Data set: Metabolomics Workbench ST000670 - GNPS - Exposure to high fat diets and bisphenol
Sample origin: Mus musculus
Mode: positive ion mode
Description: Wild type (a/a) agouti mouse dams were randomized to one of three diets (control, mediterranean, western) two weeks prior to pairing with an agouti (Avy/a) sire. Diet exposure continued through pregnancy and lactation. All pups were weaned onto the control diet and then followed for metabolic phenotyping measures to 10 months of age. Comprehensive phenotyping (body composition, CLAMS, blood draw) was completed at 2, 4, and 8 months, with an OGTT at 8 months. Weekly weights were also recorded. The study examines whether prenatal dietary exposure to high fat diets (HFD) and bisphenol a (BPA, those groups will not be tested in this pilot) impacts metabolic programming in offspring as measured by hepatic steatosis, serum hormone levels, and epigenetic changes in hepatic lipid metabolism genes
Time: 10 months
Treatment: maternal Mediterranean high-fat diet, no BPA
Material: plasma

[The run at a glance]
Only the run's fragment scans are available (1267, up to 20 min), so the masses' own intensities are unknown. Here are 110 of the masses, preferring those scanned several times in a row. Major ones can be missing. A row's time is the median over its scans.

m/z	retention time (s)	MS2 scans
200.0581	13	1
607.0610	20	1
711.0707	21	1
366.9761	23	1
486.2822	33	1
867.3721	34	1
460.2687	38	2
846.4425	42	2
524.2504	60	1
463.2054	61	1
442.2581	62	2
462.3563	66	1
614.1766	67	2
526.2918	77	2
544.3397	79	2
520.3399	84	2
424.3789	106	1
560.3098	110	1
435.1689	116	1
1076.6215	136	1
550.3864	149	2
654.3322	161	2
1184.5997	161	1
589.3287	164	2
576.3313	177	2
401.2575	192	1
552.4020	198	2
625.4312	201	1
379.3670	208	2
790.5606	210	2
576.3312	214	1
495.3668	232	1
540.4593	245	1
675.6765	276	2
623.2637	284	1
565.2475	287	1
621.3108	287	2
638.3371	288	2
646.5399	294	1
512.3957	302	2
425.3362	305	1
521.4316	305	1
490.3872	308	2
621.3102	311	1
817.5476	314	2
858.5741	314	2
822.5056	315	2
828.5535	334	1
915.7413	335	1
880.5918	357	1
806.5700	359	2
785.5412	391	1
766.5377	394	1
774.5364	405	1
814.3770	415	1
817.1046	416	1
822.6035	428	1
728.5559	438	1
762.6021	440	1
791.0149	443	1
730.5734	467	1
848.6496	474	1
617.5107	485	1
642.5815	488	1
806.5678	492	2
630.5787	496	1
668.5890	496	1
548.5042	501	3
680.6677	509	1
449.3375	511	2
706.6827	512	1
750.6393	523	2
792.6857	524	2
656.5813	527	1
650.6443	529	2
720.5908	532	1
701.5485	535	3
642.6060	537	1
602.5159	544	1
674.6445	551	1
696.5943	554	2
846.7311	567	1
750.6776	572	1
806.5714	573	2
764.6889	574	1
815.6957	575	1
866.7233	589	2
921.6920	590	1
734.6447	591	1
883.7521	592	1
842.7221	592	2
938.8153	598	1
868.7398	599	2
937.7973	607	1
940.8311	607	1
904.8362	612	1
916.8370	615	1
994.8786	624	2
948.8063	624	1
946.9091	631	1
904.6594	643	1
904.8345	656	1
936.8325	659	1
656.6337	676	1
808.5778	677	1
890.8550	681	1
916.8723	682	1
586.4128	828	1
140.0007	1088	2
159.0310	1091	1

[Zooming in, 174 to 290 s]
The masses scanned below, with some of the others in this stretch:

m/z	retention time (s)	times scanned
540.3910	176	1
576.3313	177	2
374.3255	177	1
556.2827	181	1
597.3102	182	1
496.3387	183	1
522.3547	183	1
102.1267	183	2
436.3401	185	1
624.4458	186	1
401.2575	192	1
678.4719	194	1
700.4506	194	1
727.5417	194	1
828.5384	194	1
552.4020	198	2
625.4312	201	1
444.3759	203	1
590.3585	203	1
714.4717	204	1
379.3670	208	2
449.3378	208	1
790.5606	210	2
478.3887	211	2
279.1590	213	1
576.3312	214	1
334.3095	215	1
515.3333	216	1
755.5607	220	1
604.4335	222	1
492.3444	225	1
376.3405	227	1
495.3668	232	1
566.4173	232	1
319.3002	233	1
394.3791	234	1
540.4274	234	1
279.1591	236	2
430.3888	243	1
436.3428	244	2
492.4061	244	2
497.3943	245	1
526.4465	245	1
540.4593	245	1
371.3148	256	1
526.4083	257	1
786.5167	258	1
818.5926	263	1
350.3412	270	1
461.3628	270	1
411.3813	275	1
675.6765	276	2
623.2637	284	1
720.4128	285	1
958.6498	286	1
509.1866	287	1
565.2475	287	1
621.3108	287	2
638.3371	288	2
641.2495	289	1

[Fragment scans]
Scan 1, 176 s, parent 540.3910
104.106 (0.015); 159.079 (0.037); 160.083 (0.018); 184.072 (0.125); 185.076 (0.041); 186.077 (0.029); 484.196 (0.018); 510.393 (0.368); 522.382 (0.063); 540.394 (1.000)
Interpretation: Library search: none. No formula scored well. Precursor loses H2O to 522.382.

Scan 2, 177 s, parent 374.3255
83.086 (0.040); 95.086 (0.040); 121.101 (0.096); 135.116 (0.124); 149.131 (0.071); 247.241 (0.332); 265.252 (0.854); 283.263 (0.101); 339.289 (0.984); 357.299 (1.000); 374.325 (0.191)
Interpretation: [M+NH4]+ of MG 18:1, C21H40O4.
Fragment ions: 83.086 C6H11+ | 95.086 C7H11+ | 121.101 C9H13+ | 135.116 C10H15+ | 149.131 C11H17+ | 247.241 C18H31+ | 265.252 C18H33O+ | 283.263 C18H35O2+ (loss of C3H9NO2) | 339.289 C21H39O3+ (loss of H2O + NH3) | 357.299 C21H41O4+ (loss of NH3) | 374.325 C21H44NO4+ (precursor)

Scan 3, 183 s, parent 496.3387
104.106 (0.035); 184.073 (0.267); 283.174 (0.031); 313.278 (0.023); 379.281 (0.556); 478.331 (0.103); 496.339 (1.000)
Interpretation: Level 3: LPC 16:0 | C24H50NO7P | [M+H]+.
Fragment ions: 104.106 C5H14NO+ | 184.073 C5H15NO4P+ | 478.331 C24H49NO6P+ (loss of H2O) | 496.339 C24H51NO7P+ (precursor)

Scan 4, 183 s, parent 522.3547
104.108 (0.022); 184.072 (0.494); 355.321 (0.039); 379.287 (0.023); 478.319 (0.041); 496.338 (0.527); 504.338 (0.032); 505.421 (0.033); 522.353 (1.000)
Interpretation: lysophosphatidylcholine; LPC 18:1; C26H52NO7P; [M+H]+.
Fragment ions: 104.108 C5H14NO+ | 184.072 C5H15NO4P+ | 355.321 C22H43O3+ (loss of C4H10NO4P) | 379.287 C23H39O4+ | 496.338 C24H51NO7P+ (loss of C2H2) | 522.353 C26H53NO7P+ (precursor)

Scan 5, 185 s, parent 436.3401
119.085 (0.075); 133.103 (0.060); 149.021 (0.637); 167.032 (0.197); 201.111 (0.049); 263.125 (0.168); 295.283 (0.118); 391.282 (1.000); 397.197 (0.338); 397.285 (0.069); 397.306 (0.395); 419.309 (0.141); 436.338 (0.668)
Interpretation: Best ion formula, uncertain: C26H46NO4+. A better scan would help confirm this.

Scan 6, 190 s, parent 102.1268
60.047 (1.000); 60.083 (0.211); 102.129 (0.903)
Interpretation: Best ion formula, uncertain: C6H16N+.

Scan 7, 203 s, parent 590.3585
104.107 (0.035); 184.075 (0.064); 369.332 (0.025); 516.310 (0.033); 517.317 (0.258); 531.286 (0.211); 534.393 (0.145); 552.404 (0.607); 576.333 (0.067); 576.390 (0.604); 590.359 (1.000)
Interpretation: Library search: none. No formula scored well. Precursor loses C3H9N to 531.286. Fragments with one fitting formula: 104.107 C5H14NO+.

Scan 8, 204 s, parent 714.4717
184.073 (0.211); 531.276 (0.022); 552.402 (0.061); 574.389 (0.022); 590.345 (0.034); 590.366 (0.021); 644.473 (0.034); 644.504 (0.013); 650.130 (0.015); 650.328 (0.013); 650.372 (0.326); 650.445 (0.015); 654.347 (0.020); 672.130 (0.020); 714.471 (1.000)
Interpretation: Best ion formula, uncertain: C38H69NO9P+.

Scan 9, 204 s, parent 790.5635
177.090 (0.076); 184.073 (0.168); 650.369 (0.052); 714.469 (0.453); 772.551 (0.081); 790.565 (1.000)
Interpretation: Best ion formula, uncertain: C42H81NO10P+. A better scan would help confirm this.

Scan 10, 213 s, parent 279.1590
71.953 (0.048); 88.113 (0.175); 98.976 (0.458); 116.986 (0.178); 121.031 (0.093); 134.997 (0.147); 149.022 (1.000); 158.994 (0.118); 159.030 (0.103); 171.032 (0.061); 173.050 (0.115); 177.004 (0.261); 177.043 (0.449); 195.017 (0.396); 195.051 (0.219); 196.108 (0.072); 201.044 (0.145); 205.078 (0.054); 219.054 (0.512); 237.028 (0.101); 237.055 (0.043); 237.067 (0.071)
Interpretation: Ion formula C16H23O4+; adduct and structure open. Some main peaks are unassigned, so the spectrum may be mixed.

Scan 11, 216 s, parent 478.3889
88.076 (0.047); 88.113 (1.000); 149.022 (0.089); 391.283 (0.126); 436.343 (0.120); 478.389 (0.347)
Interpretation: Best ion formula, uncertain: C29H52NO4+.
Fragment ions: 88.076 C4H10NO+ | 88.113 C5H14N+ | 149.022 C8H5O3+ | 391.283 C24H39O4+ (loss of C5H13N) | 436.343 C26H46NO4+ (loss of C3H6) | 478.389 C29H52NO4+ (precursor)

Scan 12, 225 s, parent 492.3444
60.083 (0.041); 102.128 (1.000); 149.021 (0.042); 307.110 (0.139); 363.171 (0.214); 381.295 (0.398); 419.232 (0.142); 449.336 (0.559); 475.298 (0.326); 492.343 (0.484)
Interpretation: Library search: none. No formula scored well. Precursor loses HNCO to 449.336. Fragments with one fitting formula: 102.128 C6H16N+.

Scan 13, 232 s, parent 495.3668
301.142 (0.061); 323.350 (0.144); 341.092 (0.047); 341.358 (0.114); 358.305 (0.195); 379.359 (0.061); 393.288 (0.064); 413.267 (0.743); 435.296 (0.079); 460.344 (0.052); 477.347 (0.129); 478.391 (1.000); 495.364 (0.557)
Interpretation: Best ion formula, uncertain: C29H51O6+. This ion alone may not settle the call. Some main peaks are unassigned, so the spectrum may be mixed.

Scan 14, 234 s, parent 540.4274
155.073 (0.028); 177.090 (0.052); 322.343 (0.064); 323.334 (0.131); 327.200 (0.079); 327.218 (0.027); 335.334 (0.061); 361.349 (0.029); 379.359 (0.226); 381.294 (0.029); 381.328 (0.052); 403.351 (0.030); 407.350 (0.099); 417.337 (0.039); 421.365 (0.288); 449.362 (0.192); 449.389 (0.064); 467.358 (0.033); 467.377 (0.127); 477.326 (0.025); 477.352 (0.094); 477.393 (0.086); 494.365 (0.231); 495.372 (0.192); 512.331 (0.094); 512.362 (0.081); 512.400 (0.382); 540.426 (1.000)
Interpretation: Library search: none. No formula scored well. Precursor loses C2H7N to 495.372, C3H9NO2 to 449.362.

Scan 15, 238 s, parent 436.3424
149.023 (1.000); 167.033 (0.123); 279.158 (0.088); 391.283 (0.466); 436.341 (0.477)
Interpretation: Likely formula C26H42O4 ([M+NH4]+, ion C26H46NO4+).
Fragment ions: 149.023 C8H5O3+ | 167.033 C8H7O4+ | 279.158 C16H23O4+ (loss of C10H23N) | 391.283 C24H39O4+ (loss of C2H7N) | 436.341 C26H46NO4+ (precursor)

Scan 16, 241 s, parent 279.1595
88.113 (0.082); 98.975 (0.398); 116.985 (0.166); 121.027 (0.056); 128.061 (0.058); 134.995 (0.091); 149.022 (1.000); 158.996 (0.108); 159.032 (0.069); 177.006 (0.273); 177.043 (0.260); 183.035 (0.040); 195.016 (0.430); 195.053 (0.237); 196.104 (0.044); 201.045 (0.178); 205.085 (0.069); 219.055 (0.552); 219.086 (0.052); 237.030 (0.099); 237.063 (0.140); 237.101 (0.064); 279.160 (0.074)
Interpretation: Ion formula C16H23O4+; adduct and structure open. May be an in-source fragment. Some main peaks are unassigned, so the spectrum may be mixed.

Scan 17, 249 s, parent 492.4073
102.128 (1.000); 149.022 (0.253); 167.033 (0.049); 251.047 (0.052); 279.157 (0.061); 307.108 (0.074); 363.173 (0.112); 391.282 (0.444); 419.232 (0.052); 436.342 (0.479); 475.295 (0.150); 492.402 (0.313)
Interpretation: Best ion formula, uncertain: C30H54NO4+.
Fragment ions: 102.128 C6H16N+ | 149.022 C8H5O3+ | 167.033 C8H7O4+ | 279.157 C16H23O4+ | 391.282 C24H39O4+ (loss of C6H15N) | 436.342 C26H46NO4+ (loss of C4H8) | 492.402 C30H54NO4+ (precursor)

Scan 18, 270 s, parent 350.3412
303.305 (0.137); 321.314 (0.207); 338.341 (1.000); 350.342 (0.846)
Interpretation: Best ion formula, uncertain: C23H44NO+.
Fragment ions: 303.305 C22H39+ (loss of CH5NO) | 321.314 C22H41O+ (loss of CH3N) | 350.342 C23H44NO+ (precursor)

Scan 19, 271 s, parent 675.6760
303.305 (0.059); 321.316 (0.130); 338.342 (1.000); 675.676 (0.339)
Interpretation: Ion formula C44H87N2O2+; adduct and structure open.
Fragment ions: 303.305 C22H39+ | 321.316 C22H41O+ | 338.342 C22H44NO+ | 675.676 C44H87N2O2+ (precursor)

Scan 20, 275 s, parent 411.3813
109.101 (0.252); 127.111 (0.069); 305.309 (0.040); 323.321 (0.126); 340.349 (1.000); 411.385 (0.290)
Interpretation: Best ion formula, uncertain: C26H51O3+. A better scan would help confirm this. Some main peaks are unassigned, so the spectrum may be mixed.

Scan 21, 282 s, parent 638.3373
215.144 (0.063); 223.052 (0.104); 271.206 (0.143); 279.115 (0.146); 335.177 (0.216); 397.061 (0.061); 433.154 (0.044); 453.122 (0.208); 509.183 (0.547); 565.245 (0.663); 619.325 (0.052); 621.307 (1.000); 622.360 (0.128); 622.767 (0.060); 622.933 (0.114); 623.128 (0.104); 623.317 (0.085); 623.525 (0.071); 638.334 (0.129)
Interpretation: Best ion formula, uncertain: C33H54NO7P2+.
Possible structures for C33H50O7P2 [M+NH4]+ (probability): CC(C)(C)c1ccc(OP2OCC3(CO2)COP(=O)(Oc2ccc(C(C)(C)C)cc2C(C)(C)C)OC3)c(C(C)(C)C)c1 (0.39) | other (0.61)
Fragment ions: 215.144 C15H19O+ | 223.052 C11H12O3P+ | 271.206 C19H27O+ | 397.061 C17H19O7P2+ | 433.154 C19H31O7P2+ | 453.122 C21H27O7P2+ (loss of C12H27N) | 509.183 C25H35O7P2+ (loss of C8H19N) | 565.245 C29H43O7P2+ (loss of C4H11N) | 621.307 C33H51O7P2+ (loss of NH3) | 638.334 C33H54NO7P2+ (precursor)

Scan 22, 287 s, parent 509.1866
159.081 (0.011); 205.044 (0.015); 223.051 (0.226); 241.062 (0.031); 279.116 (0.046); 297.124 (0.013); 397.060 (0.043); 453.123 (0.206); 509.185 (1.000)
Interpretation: Likely metal adduct ion.

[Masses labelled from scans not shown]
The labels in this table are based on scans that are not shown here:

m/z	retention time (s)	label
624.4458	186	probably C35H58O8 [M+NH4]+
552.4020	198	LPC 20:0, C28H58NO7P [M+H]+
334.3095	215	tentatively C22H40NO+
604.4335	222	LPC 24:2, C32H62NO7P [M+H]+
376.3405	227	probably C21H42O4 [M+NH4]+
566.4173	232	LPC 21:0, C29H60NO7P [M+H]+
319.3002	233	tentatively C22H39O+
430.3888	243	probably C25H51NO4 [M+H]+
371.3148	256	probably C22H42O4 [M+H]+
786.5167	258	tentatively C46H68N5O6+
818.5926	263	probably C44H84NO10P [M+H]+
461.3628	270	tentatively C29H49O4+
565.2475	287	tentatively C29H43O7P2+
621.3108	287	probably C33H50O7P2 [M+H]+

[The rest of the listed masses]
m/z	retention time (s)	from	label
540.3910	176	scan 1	unlabelled
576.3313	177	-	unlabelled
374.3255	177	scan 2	MG 18:1, C21H40O4 [M+NH4]+
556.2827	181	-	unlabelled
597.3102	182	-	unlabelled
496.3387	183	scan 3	LPC 16:0, C24H50NO7P [M+H]+
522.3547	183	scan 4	LPC 18:1, C26H52NO7P [M+H]+
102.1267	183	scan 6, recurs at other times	tentatively C6H16N+ (perhaps background, or a peak's tail)
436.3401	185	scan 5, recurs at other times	tentatively C26H46NO4+ (perhaps background, or a peak's tail)
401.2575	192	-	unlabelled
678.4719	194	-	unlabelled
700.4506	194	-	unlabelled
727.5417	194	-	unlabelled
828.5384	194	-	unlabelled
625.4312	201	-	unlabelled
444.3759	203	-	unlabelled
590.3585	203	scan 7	unlabelled
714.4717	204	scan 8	tentatively C38H69NO9P+
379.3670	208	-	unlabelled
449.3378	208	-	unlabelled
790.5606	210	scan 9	tentatively C42H81NO10P+
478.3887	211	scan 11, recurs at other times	tentatively C29H52NO4+ (perhaps background, or a peak's tail)
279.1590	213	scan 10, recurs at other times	probably C16H23O4+ (the spectrum may be mixed) (perhaps background, or a peak's tail)
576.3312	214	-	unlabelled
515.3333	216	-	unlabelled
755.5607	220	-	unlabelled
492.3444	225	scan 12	unlabelled
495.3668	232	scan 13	tentatively C29H51O6+ (the spectrum may be mixed)
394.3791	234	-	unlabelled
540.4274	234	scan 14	unlabelled
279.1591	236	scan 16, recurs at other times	probably C16H23O4+ (the spectrum may be mixed) (perhaps background, or a peak's tail)
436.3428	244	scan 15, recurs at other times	probably C26H42O4 [M+NH4]+ (perhaps background, or a peak's tail)
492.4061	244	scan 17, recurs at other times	tentatively C30H54NO4+ (perhaps background, or a peak's tail)
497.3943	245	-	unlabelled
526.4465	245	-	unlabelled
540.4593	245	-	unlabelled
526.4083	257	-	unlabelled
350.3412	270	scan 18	tentatively C23H44NO+
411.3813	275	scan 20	tentatively C26H51O3+ (the spectrum may be mixed)
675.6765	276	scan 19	C44H87N2O2+
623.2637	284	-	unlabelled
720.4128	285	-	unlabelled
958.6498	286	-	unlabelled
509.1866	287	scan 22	probably a metal adduct ion
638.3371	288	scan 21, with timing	probably [M+NH4]+ of the molecule that gives 621.3108 (C33H50O7P2)
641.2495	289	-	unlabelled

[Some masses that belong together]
- At 287 s, 2 masses probably come from one molecule, C33H50O7P2: 621.3108 [M+H]+ and 638.3371 [M+NH4]+.